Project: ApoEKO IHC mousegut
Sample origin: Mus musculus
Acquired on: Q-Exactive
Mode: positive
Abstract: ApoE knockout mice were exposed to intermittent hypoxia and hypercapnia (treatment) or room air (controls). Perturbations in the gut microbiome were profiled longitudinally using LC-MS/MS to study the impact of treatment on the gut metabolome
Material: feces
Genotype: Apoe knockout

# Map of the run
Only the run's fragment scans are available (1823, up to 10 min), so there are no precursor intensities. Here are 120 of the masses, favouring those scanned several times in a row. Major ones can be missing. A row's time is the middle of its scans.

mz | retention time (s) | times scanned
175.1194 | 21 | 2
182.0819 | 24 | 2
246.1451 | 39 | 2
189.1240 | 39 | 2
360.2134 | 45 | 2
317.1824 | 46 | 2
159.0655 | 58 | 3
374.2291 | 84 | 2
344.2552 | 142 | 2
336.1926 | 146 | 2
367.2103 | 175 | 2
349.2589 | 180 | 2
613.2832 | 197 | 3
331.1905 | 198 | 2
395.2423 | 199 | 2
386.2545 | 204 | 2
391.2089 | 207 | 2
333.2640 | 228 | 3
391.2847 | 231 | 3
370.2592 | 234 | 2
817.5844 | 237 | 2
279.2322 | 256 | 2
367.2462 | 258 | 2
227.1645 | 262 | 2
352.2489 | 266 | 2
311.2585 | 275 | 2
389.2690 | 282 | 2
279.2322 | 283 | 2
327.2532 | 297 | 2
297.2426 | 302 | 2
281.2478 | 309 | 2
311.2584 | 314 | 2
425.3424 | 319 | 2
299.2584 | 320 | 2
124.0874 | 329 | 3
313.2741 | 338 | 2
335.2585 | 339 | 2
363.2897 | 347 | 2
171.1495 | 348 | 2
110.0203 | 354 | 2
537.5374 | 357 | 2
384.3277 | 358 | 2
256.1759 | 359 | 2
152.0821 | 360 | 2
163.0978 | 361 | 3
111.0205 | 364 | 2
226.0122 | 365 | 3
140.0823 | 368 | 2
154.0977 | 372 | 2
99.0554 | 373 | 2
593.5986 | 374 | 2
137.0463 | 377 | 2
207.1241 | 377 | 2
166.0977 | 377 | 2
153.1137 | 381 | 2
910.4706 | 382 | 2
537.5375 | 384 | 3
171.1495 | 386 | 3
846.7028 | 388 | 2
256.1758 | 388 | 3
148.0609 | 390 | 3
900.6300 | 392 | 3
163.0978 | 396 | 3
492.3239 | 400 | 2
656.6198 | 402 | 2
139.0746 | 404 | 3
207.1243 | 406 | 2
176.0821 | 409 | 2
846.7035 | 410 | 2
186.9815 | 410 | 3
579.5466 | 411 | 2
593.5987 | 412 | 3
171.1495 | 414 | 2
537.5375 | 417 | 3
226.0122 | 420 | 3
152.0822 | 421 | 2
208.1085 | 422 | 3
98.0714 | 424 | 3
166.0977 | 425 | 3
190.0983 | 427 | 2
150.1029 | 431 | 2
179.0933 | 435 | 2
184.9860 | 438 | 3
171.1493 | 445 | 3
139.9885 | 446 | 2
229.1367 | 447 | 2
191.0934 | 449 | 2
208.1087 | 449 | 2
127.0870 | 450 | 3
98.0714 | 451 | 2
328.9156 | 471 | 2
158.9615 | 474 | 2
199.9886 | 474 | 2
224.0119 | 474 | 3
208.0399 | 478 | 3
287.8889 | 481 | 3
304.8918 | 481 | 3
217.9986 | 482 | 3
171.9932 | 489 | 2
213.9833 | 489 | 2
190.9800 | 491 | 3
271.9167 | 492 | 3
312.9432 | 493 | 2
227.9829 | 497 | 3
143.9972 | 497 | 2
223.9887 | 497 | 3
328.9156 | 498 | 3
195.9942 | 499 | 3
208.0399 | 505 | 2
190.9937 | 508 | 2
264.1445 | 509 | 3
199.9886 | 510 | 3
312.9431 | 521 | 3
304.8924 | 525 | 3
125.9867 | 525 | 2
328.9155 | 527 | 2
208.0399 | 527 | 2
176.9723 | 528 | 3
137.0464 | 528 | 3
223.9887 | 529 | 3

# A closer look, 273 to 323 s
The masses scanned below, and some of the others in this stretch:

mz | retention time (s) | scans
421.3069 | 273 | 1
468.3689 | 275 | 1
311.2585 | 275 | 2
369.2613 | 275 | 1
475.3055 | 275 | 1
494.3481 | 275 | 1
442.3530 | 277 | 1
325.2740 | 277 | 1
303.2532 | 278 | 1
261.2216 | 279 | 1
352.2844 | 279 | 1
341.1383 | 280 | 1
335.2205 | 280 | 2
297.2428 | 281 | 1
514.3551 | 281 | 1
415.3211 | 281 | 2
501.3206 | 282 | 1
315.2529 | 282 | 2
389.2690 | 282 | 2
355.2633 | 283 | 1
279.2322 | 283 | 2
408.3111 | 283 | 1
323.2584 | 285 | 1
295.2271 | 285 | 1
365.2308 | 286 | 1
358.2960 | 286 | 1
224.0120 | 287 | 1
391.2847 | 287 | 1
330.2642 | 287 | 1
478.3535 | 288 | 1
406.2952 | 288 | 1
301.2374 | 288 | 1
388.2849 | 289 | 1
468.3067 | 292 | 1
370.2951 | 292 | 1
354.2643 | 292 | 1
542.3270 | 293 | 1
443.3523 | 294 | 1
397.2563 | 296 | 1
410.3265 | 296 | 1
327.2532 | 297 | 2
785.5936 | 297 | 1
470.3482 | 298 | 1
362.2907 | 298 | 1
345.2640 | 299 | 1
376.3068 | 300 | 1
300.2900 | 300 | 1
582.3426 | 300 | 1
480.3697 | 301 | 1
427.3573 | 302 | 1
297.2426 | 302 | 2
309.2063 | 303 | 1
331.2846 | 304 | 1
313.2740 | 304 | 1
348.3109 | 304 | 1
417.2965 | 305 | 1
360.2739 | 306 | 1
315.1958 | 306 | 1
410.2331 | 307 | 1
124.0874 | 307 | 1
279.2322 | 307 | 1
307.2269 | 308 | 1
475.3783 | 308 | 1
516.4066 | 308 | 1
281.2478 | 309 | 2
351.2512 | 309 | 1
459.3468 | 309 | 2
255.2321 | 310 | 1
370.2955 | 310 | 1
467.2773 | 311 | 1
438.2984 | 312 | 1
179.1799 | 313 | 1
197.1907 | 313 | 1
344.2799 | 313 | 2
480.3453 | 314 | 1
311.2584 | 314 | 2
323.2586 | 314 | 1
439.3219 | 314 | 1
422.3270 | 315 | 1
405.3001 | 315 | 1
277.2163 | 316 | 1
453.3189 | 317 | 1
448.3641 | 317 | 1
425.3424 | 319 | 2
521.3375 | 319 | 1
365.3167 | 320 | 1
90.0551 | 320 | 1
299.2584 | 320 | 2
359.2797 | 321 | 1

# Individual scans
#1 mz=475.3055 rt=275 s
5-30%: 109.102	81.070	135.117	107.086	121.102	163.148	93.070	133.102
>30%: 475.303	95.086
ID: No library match. No confident formula. Low-mass fragments fit 163.148 C12H19+, 135.117 C10H15+, 133.102 C10H13+, 121.102 C9H13+, 109.102 C8H13+, 107.086 C8H11+, 95.086 C7H11+, 93.070 C7H9+, 81.070 C6H9+.

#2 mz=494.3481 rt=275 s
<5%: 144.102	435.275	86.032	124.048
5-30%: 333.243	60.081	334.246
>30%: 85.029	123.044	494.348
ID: Level 3: CAR 21:4;O2 | C28H47NO6 | [M+H]+.
Assigned peaks: 60.081 C3H10N+; 85.029 C4H5O2+; 123.044 C7H7O2+; 144.102 C7H14NO2+; 333.243 C21H33O3+; 435.275 C25H39O6+ (loss of C3H9N); 494.348 C28H48NO6+ (precursor)

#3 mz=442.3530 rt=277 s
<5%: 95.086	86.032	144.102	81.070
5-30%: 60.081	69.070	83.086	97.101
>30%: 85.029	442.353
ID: CAR 18:1;O, C25H47NO5, [M+H]+; acylcarnitine by its class-specific fragments.
Assigned peaks: 60.081 C3H10N+; 69.070 C5H9+; 81.070 C6H9+; 83.086 C6H11+; 85.029 C4H5O2+; 95.086 C7H11+; 97.101 C7H13+; 144.102 C7H14NO2+; 442.353 C25H48NO5+ (precursor)

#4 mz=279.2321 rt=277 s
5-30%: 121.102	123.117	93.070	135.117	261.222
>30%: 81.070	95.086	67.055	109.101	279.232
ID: Composition C18H31O2+; not identified further. (p = 1.00). Likely class: Fatty Acyls. May be an in-source fragment.
Assigned peaks: 67.055 C5H7+; 81.070 C6H9+; 93.070 C7H9+; 95.086 C7H11+; 109.101 C8H13+; 121.102 C9H13+; 123.117 C9H15+; 135.117 C10H15+; 261.222 C18H29O+ (loss of H2O); 279.232 C18H31O2+ (precursor)

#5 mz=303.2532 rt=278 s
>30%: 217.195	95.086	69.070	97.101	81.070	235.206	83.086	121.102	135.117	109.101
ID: Level 3: related to the [M+H]+ ion of Nephrosteranic acid, CCCCCCCCCCCC1OC(=O)C(C)C1C(=O)O, with +H4 (+4.0313 Da). So [M+H]+ of C17H34O4. The scaffold is a hypothesis.
Assigned peaks: 69.070 C5H9+; 81.070 C6H9+; 83.086 C6H11+; 95.086 C7H11+; 97.101 C7H13+; 109.101 C8H13+; 121.102 C9H13+; 135.117 C10H15+; 217.195 C16H25+; 235.206 C16H27O+

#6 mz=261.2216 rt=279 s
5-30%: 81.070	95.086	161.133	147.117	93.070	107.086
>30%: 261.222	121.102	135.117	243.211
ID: Composition C18H29O+; not identified further. (p = 1.00).
Assigned peaks: 81.070 C6H9+; 93.070 C7H9+; 95.086 C7H11+; 107.086 C8H11+; 121.102 C9H13+; 135.117 C10H15+; 147.117 C11H15+; 161.133 C12H17+; 243.211 C18H27+ (loss of H2O); 261.222 C18H29O+ (precursor)

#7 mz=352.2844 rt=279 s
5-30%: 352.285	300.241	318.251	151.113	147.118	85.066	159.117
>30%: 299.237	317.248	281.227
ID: Likely formula C21H34O3 ([M+NH4]+, ion C21H38NO3+). A better scan would help confirm this. (p = 0.80).
Assigned peaks: 85.066 C5H9O+; 159.117 C12H15+; 281.227 C21H29+; 299.237 C21H31O+ (loss of 2 H2O + NH3); 317.248 C21H33O2+ (loss of H2O + NH3); 352.285 C21H38NO3+ (precursor)
Ranked candidates for C21H34O3 [M+NH4]+: CC(=O)C1CCC2C3CC(O)C4CC(O)CCC4(C)C3CCC12C: 24%; 5alpha-pregnan-3alpha,11beta-diol-20-one, CC(=O)C1CCC2C3CCC4CC(O)CCC4(C)C3C(O)CC12C: 18%; 3alpha,12alpha-Dihydroxy-5beta-pregnan-20-one, CC(=O)C1CCC2C3CCC4CC(O)CCC4(C)C3CC(O)C12C: 9%; CC(=O)C1CCC2C3CCC4CC(O)(O)CCC4(C)C3CCC12C: 6%; 3beta,14beta-dihydroxy-5beta-pregnane-20-one, CC(=O)C1CCC2(O)C3CCC4CC(O)CCC4(C)C3CCC12C: 4%; something else: 39%

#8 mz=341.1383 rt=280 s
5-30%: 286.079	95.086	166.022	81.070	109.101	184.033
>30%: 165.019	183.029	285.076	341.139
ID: Likely 6-Prenylnaringenin, CC(C)=CCc1c(O)cc2c(c1O)C(=O)CC(c1ccc(O)cc1)O2 or a close isomer (C20H20O5, [M+H]+). (p = 0.87). Likely class: Flavonoids.
Assigned peaks: 81.070 C6H9+; 95.086 C7H11+; 109.101 C8H13+; 165.019 C8H5O4+; 183.029 C8H7O5+; 285.076 C16H13O5+ (loss of C4H8); 341.139 C20H21O5+ (precursor)

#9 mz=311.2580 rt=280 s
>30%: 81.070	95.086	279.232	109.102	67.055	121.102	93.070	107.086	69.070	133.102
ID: Composition C19H35O3+; not identified further. (p = 1.00).
Assigned peaks: 67.055 C5H7+; 69.070 C5H9+; 81.070 C6H9+; 93.070 C7H9+; 95.086 C7H11+; 107.086 C8H11+; 109.102 C8H13+; 121.102 C9H13+; 133.102 C10H13+; 279.232 C18H31O2+ (loss of CH4O)

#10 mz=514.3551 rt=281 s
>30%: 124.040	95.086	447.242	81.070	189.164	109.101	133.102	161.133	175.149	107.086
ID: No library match. No confident formula. Low-mass fragments fit 161.133 C12H17+, 133.102 C10H13+, 124.040 C6H6NO2+, 109.101 C8H13+, 107.086 C8H11+, 95.086 C7H11+, 81.070 C6H9+.

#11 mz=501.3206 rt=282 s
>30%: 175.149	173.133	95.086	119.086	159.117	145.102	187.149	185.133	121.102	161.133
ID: Likely formula C30H44O6 ([M+H]+, ion C30H45O6+). (p = 0.85). Likely class: Prenol lipids.
Assigned peaks: 95.086 C7H11+; 119.086 C9H11+; 121.102 C9H13+; 145.102 C11H13+; 159.117 C12H15+; 161.133 C12H17+; 173.133 C13H17+; 175.149 C13H19+; 185.133 C14H17+; 187.149 C14H19+

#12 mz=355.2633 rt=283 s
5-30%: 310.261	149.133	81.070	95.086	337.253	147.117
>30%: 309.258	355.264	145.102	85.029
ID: Composition C24H35O2+; not identified further. (p = 1.00). Likely class: Steroids and steroid derivatives.
Assigned peaks: 81.070 C6H9+; 85.029 C4H5O2+; 95.086 C7H11+; 145.102 C11H13+; 147.117 C11H15+; 149.133 C11H17+; 309.258 C23H33+ (loss of CH2O2); 337.253 C24H33O+ (loss of H2O); 355.264 C24H35O2+ (precursor)

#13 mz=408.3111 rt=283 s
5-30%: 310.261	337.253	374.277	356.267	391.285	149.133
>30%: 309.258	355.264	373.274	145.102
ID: Level 3: C24H38O4 | [M+NH4]+ | 12-Ketolithocholic acid or isomer | C1(O)CCC2(C)C(CCC3C2CC(=O)C2(C)C(C(C)CCC(=O)O)CCC32)C1. (Lipids and lipid-like molecules / Steroids and steroid derivatives).
Assigned peaks: 145.102 C11H13+; 149.133 C11H17+; 309.258 C23H33+; 337.253 C24H33O+; 355.264 C24H35O2+ (loss of 2 H2O + NH3); 373.274 C24H37O3+ (loss of H2O + NH3); 391.285 C24H39O4+ (loss of NH3)

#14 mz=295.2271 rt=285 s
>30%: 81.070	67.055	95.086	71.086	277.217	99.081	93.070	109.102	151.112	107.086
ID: Composition C18H31O3+; not identified further. (p = 1.00).
Assigned peaks: 67.055 C5H7+; 71.086 C5H11+; 81.070 C6H9+; 93.070 C7H9+; 95.086 C7H11+; 99.081 C6H11O+; 107.086 C8H11+; 109.102 C8H13+; 151.112 C10H15O+; 277.217 C18H29O2+ (loss of H2O)

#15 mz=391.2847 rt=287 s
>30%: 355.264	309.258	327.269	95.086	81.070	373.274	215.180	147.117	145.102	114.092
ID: Appears at about the same time as scan 13, and the two masses fit one molecule, C24H38O4, as [M+NH4]+ there and [M+H]+ here. [M+H]+ of C24H38O4; best candidate, uncertain: 12-Ketolithocholic acid, CC(CCC(=O)O)C1CCC2C3CCC4CC(O)CCC4(C)C3CC(=O)C12C. (p = 0.57).
Assigned peaks: 81.070 C6H9+; 95.086 C7H11+; 145.102 C11H13+; 147.117 C11H15+; 215.180 C16H23+; 309.258 C23H33+; 327.269 C23H35O+ (loss of CH2O2 + H2O); 355.264 C24H35O2+ (loss of 2 H2O); 373.274 C24H37O3+ (loss of H2O)
Ranked candidates for C24H38O4 [M+H]+: 12-Ketolithocholic acid, CC(CCC(=O)O)C1CCC2C3CCC4CC(O)CCC4(C)C3CC(=O)C12C: 57%; 3a,7k-chenodeoxy-cholic-acid, CC(CCC(=O)O)C1CCC2C3C(=O)CC4CC(O)CCC4(C)C3CCC12C: 4%; 3beta-Hydroxy-11-oxo-5beta-cholan-24-oic Acid, CC(CCC(=O)O)C1CCC2C3CCC4CC(O)CCC4(C)C3C(=O)CC12C: 4%; 7beta-Hydroxy-12-oxo-5beta-cholan-24-oic Acid, CC(CCC(=O)O)C1CCC2C3C(O)CC4CCCCC4(C)C3CC(=O)C12C: 3%; something else: 32%

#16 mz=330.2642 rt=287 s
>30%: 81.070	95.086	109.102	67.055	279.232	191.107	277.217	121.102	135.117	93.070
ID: Likely formula C18H32O4 ([M+NH4]+, ion C18H36NO4+). (p = 0.96).
Assigned peaks: 67.055 C5H7+; 81.070 C6H9+; 93.070 C7H9+; 95.086 C7H11+; 109.102 C8H13+; 121.102 C9H13+; 135.117 C10H15+; 277.217 C18H29O2+ (loss of 2 H2O + NH3)

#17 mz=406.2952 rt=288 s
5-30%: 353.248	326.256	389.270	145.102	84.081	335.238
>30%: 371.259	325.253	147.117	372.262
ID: Composition C24H40NO4+; not identified further. (p = 1.00). Likely class: Steroids and steroid derivatives.
Assigned peaks: 145.102 C11H13+; 147.117 C11H15+; 325.253 C23H33O+; 335.238 C24H31O+; 353.248 C24H33O2+ (loss of 2 H2O + NH3); 371.259 C24H35O3+ (loss of H2O + NH3); 389.270 C24H37O4+ (loss of NH3)

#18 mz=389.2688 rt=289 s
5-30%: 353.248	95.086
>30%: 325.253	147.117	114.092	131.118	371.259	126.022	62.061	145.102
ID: Composition C24H37O4+; not identified further. (p = 1.00).
Assigned peaks: 95.086 C7H11+; 145.102 C11H13+; 147.117 C11H15+; 325.253 C23H33O+ (loss of CH2O2 + H2O); 353.248 C24H33O2+ (loss of 2 H2O); 371.259 C24H35O3+ (loss of H2O)

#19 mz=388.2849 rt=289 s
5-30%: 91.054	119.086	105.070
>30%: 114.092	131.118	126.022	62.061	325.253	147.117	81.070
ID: A weak lead: FA 22:5 amide of glycine, C24H37NO3, [M+H]+. (p = 0.51).
Assigned peaks: 62.061 C2H8NO+; 81.070 C6H9+; 91.054 C7H7+; 105.070 C8H9+; 114.092 C6H12NO+; 119.086 C9H11+; 147.117 C11H15+; 325.253 C23H33O+ (loss of CH5NO2)

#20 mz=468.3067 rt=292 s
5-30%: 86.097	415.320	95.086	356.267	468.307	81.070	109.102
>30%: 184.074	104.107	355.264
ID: Level 3: LPC 14:0 | C22H46NO7P | [M+H]+.
Assigned peaks: 81.070 C6H9+; 86.097 C5H12N+; 95.086 C7H11+; 104.107 C5H14NO+; 109.102 C8H13+; 184.074 C5H15NO4P+; 468.307 C22H47NO7P+ (precursor)

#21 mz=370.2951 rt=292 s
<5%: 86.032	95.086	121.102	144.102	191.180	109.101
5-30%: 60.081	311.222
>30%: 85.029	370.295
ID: CAR 14:1, C21H39NO4, [M+H]+; acylcarnitine by its class-specific fragments.
Assigned peaks: 60.081 C3H10N+; 85.029 C4H5O2+; 311.222 C18H31O4+ (loss of C3H9N); 370.295 C21H40NO4+ (precursor)

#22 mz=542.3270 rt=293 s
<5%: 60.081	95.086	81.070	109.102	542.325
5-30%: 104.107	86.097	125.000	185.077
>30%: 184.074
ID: Level 3: LPC 20:5 | C28H48NO7P | [M+H]+.
Assigned peaks: 60.081 C3H10N+; 86.097 C5H12N+; 104.107 C5H14NO+; 125.000 C2H6O4P+; 184.074 C5H15NO4P+; 542.325 C28H49NO7P+ (precursor)

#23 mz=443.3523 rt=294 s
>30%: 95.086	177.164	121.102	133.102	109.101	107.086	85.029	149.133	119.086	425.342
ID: Composition C29H47O3+; not identified further. (p = 1.00).
Assigned peaks: 85.029 C4H5O2+; 95.086 C7H11+; 107.086 C8H11+; 109.101 C8H13+; 119.086 C9H11+; 121.102 C9H13+; 133.102 C10H13+; 149.133 C11H17+; 177.164 C13H21+; 425.342 C29H45O2+ (loss of H2O)

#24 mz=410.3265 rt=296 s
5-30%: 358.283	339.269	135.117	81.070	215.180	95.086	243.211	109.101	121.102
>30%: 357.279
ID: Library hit: Deoxycholic acid; C24H40O4; [M+NH4]+; C(=O)(O)CCC(C)C1CCC2C3CCC4CC(O)CCC4(C)C3CC(O)C12C. The isomer ChenoDeoxyCholic acid (CC(CCC(=O)O)C1CCC2C3C(O)CC4CC(O)CCC4(C)C3CCC12C) fits about as well.
Assigned peaks: 81.070 C6H9+; 95.086 C7H11+; 109.101 C8H13+; 121.102 C9H13+; 135.117 C10H15+; 215.180 C16H23+; 339.269 C24H35O+; 357.279 C24H37O2+ (loss of 2 H2O + NH3)

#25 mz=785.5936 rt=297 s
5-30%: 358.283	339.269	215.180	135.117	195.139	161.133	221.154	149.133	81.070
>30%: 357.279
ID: Elutes with scan 24, and together they fit one molecule, C24H40O4, as [M+NH4]+ there and [2M+H]+ here. So this ion is probably C48H81O8+.
Assigned peaks: 81.070 C6H9+; 135.117 C10H15+; 149.133 C11H17+; 161.133 C12H17+; 195.139 C12H19O2+; 215.180 C16H23+; 221.154 C14H21O2+; 339.269 C24H35O+; 357.279 C24H37O2+

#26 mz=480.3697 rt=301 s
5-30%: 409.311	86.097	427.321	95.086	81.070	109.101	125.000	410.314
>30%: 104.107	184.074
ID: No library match. No confident formula. Low-mass fragments fit 109.101 C8H13+, 104.107 C5H14NO+, 95.086 C7H11+, 86.097 C5H12N+, 81.070 C6H9+.

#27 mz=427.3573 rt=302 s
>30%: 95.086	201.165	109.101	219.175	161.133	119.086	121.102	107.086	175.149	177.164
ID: Composition C29H47O2+; not identified further. (p = 1.00). Likely class: Prenol lipids.
Assigned peaks: 95.086 C7H11+; 107.086 C8H11+; 109.101 C8H13+; 119.086 C9H11+; 121.102 C9H13+; 161.133 C12H17+; 175.149 C13H19+; 177.164 C13H21+; 201.165 C15H21+; 219.175 C15H23O+

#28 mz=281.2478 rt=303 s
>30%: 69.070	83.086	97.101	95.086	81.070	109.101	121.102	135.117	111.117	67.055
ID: Composition C18H33O2+; not identified further. (p = 1.00).
Assigned peaks: 67.055 C5H7+; 69.070 C5H9+; 81.070 C6H9+; 83.086 C6H11+; 95.086 C7H11+; 97.101 C7H13+; 109.101 C8H13+; 111.117 C8H15+; 121.102 C9H13+; 135.117 C10H15+

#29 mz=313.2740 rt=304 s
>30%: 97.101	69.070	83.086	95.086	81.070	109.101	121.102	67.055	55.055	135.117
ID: Composition C19H37O3+; not identified further. (p = 1.00).
Assigned peaks: 55.055 C4H7+; 67.055 C5H7+; 69.070 C5H9+; 81.070 C6H9+; 83.086 C6H11+; 95.086 C7H11+; 97.101 C7H13+; 109.101 C8H13+; 121.102 C9H13+; 135.117 C10H15+

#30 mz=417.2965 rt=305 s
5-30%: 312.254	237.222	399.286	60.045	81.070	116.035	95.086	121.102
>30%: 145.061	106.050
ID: Likely formula C21H40N2O6 ([M+H]+, ion C21H41N2O6+). (p = 0.97). Likely class: Carboxylic acids and derivatives.
Assigned peaks: 60.045 C2H6NO+; 81.070 C6H9+; 95.086 C7H11+; 106.050 C3H8NO3+; 116.035 C4H6NO3+; 121.102 C9H13+; 145.061 C5H9N2O3+; 237.222 C16H29O+; 312.254 C18H34NO3+; 399.286 C21H39N2O5+ (loss of H2O)
Ranked candidates for C21H40N2O6 [M+H]+: CCCCCCCCCCCCCC(O)CC(=O)NCC(=O)NC(CO)C(=O)O (in silico): 15%; CC(C)CCCCCCCCCCC(O)CC(=O)NCC(=O)NC(CO)C(=O)O (in silico): 6%; something else: 79%

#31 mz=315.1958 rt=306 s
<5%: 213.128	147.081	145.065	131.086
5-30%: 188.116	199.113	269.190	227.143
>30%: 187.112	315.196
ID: Neutral formula C20H26O3 ([M+H]+); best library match 1,4a-dimethyl-9-oxo-7-propan-2-yl-3,4,10,10a-tetrahydro-2H-phenanthrene-1-carboxylic acid, SMILES CC(C)c1ccc2c(c1)C(=O)CC1C(C)(C(=O)O)CCCC21C.
Assigned peaks: 131.086 C10H11+; 145.065 C10H9O+; 147.081 C10H11O+; 187.112 C13H15O+; 199.113 C14H15O+; 213.128 C15H17O+; 227.143 C16H19O+ (loss of C4H8O2); 269.190 C19H25O+ (loss of CH2O2); 315.196 C20H27O3+ (precursor)

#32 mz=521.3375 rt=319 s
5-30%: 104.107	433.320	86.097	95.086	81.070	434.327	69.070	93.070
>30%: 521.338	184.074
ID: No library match. Tentative formulas, best first: C32H45N2O4+ 0.44. Low-mass fragments fit 104.107 C5H14NO+, 95.086 C7H11+, 93.070 C7H9+, 86.097 C5H12N+, 81.070 C6H9+, 69.070 C5H9+.

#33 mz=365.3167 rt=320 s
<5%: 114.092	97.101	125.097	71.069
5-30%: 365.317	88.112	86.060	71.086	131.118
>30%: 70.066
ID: Ion formula probably C22H41N2O2+. This ion alone may not settle the call. (p = 0.51).
Assigned peaks: 70.066 C4H8N+; 71.086 C5H11+; 86.060 C4H8NO+; 88.112 C5H14N+; 97.101 C7H13+; 114.092 C6H12NO+; 125.097 C8H13O+; 131.118 C6H15N2O+; 365.317 C22H41N2O2+ (precursor)

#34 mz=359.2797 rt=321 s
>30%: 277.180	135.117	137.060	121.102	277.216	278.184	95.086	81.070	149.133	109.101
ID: Likely formula C20H38O5 ([M+H]+, ion C20H39O5+). (p = 0.91).
Assigned peaks: 81.070 C6H9+; 95.086 C7H11+; 109.101 C8H13+; 121.102 C9H13+; 135.117 C10H15+; 137.060 C8H9O2+; 149.133 C11H17+; 277.216 C18H29O2+

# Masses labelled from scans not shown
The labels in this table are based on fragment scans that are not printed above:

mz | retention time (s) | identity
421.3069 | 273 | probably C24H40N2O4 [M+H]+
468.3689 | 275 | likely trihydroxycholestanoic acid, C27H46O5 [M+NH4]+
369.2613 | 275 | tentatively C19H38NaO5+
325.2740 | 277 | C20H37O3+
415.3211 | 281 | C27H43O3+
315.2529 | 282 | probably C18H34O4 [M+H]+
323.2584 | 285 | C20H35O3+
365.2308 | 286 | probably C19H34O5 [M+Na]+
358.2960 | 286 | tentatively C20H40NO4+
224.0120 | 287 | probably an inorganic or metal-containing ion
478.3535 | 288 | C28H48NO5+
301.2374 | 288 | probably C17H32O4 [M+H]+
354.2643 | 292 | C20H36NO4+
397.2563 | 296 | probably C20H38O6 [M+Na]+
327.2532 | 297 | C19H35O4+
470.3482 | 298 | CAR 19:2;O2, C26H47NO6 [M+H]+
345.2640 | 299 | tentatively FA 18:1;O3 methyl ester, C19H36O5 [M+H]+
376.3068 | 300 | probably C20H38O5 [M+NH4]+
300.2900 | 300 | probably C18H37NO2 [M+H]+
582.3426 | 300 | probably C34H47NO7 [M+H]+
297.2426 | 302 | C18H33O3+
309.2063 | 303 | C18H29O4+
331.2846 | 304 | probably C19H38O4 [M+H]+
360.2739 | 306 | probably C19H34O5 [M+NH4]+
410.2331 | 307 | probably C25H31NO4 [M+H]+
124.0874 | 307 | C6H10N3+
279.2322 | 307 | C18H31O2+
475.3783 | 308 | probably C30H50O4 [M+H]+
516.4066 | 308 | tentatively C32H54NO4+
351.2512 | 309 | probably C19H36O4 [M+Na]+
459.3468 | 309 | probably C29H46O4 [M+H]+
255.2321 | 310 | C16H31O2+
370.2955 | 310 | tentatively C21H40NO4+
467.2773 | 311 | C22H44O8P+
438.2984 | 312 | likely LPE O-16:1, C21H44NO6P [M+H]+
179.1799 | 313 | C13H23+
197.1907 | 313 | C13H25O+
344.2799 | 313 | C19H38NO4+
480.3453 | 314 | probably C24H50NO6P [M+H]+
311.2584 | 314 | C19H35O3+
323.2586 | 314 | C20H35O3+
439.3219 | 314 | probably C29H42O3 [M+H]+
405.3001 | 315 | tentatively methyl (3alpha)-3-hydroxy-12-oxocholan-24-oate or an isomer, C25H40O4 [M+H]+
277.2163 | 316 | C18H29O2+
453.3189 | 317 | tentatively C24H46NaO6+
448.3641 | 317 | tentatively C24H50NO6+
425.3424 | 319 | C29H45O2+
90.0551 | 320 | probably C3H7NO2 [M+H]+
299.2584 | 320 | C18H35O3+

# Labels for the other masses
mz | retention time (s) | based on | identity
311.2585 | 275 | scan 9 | C19H35O3+
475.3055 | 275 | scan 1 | unassigned
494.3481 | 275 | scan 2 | CAR 21:4;O2, C28H47NO6 [M+H]+
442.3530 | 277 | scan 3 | CAR 18:1;O, C25H47NO5 [M+H]+
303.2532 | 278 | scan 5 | probably C17H34O4 [M+H]+
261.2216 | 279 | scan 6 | C18H29O+
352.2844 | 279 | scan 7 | probably C21H34O3 [M+NH4]+
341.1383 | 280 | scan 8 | likely 6-Prenylnaringenin or an isomer, C20H20O5 [M+H]+
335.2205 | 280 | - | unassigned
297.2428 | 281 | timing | probably [M+H-H2O]+ of the molecule that gives 315.2529 (C18H34O4)
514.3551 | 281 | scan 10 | unassigned
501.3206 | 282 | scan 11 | probably C30H44O6 [M+H]+
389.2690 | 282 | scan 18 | C24H37O4+
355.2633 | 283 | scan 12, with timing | probably [M+H-2H2O]+ of the molecule that gives 391.2847 (tentatively 12-Ketolithocholic acid)
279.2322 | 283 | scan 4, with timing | probably [M+H-2H2O]+ of the molecule that gives 315.2529 (C18H34O4)
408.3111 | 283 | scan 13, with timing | probably [M+NH4]+ of the molecule that gives 391.2847 (tentatively 12-Ketolithocholic acid)
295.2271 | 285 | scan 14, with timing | probably [M+H-H2O]+ of the molecule that gives 330.2642 (C18H32O4)
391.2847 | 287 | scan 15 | tentatively 12-Ketolithocholic acid, C24H38O4 [M+H]+
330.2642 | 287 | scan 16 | probably C18H32O4 [M+NH4]+
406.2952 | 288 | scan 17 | C24H40NO4+
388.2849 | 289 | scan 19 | tentatively FA 22:5 amide of glycine, C24H37NO3 [M+H]+
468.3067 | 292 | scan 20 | LPC 14:0, C22H46NO7P [M+H]+
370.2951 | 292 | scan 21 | CAR 14:1, C21H39NO4 [M+H]+
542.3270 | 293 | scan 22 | LPC 20:5, C28H48NO7P [M+H]+
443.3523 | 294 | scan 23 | C29H47O3+
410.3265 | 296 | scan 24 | putatively Deoxycholic acid or an isomer, C24H40O4 [M+NH4]+
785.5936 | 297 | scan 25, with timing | probably [2M+H]+ of the molecule that gives 410.3265 (putatively Deoxycholic acid or an isomer)
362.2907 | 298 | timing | probably [M+NH4]+ of the molecule that gives 345.2640 (tentatively FA 18:1;O3 methyl ester)
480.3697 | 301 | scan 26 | unassigned
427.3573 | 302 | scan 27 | C29H47O2+
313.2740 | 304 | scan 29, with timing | probably [M+H-H2O]+ of the molecule that gives 331.2846 (C19H38O4)
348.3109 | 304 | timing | probably [M+NH4]+ of the molecule that gives 331.2846 (C19H38O4)
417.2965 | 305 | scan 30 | probably C21H40N2O6 [M+H]+
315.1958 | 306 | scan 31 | putatively 1,4a-dimethyl-9-oxo-7-propan-2-yl-3,4,10,10a-tetrahydro-2H-phenanthrene-1-carboxylic acid, C20H26O3 [M+H]+
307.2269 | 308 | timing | probably [M+H-2H2O]+ of the molecule that gives 360.2739 (C19H34O5)
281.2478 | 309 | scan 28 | C18H33O2+
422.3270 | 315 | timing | probably [M+NH4]+ of the molecule that gives 405.3001 (C25H40O4)
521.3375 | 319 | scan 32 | unassigned
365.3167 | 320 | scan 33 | tentatively C22H41N2O2+
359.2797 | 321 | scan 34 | probably C20H38O5 [M+H]+

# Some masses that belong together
- At 282 s, 3 masses probably come from one molecule, C18H34O4: 315.2529 [M+H]+, 297.2428 [M+H-H2O]+ and 279.2322 [M+H-2H2O]+.
- At 287 s, 3 masses probably come from one molecule, tentatively 12-Ketolithocholic acid (C24H38O4): 391.2847 [M+H]+, 408.3111 [M+NH4]+ and 355.2633 [M+H-2H2O]+.
- At 287 s, 2 masses probably come from one molecule, C18H32O4: 330.2642 [M+NH4]+ and 295.2271 [M+H-H2O]+.
- At 296 s, 2 masses probably come from one molecule, putatively Deoxycholic acid or an isomer (C24H40O4): 410.3265 [M+NH4]+ and 785.5936 [2M+H]+.
- At 299 s, 2 masses probably come from one molecule, tentatively FA 18:1;O3 methyl ester (C19H36O5): 345.2640 [M+H]+ and 362.2907 [M+NH4]+.
- At 304 s, 3 masses probably come from one molecule, C19H38O4: 331.2846 [M+H]+, 348.3109 [M+NH4]+ and 313.2740 [M+H-H2O]+.
- At 306 s, 2 masses probably come from one molecule, C19H34O5: 360.2739 [M+NH4]+ and 307.2269 [M+H-2H2O]+.
- At 315 s, 2 masses probably come from one molecule, tentatively methyl (3alpha)-3-hydroxy-12-oxocholan-24-oate or an isomer (C25H40O4): 405.3001 [M+H]+ and 422.3270 [M+NH4]+.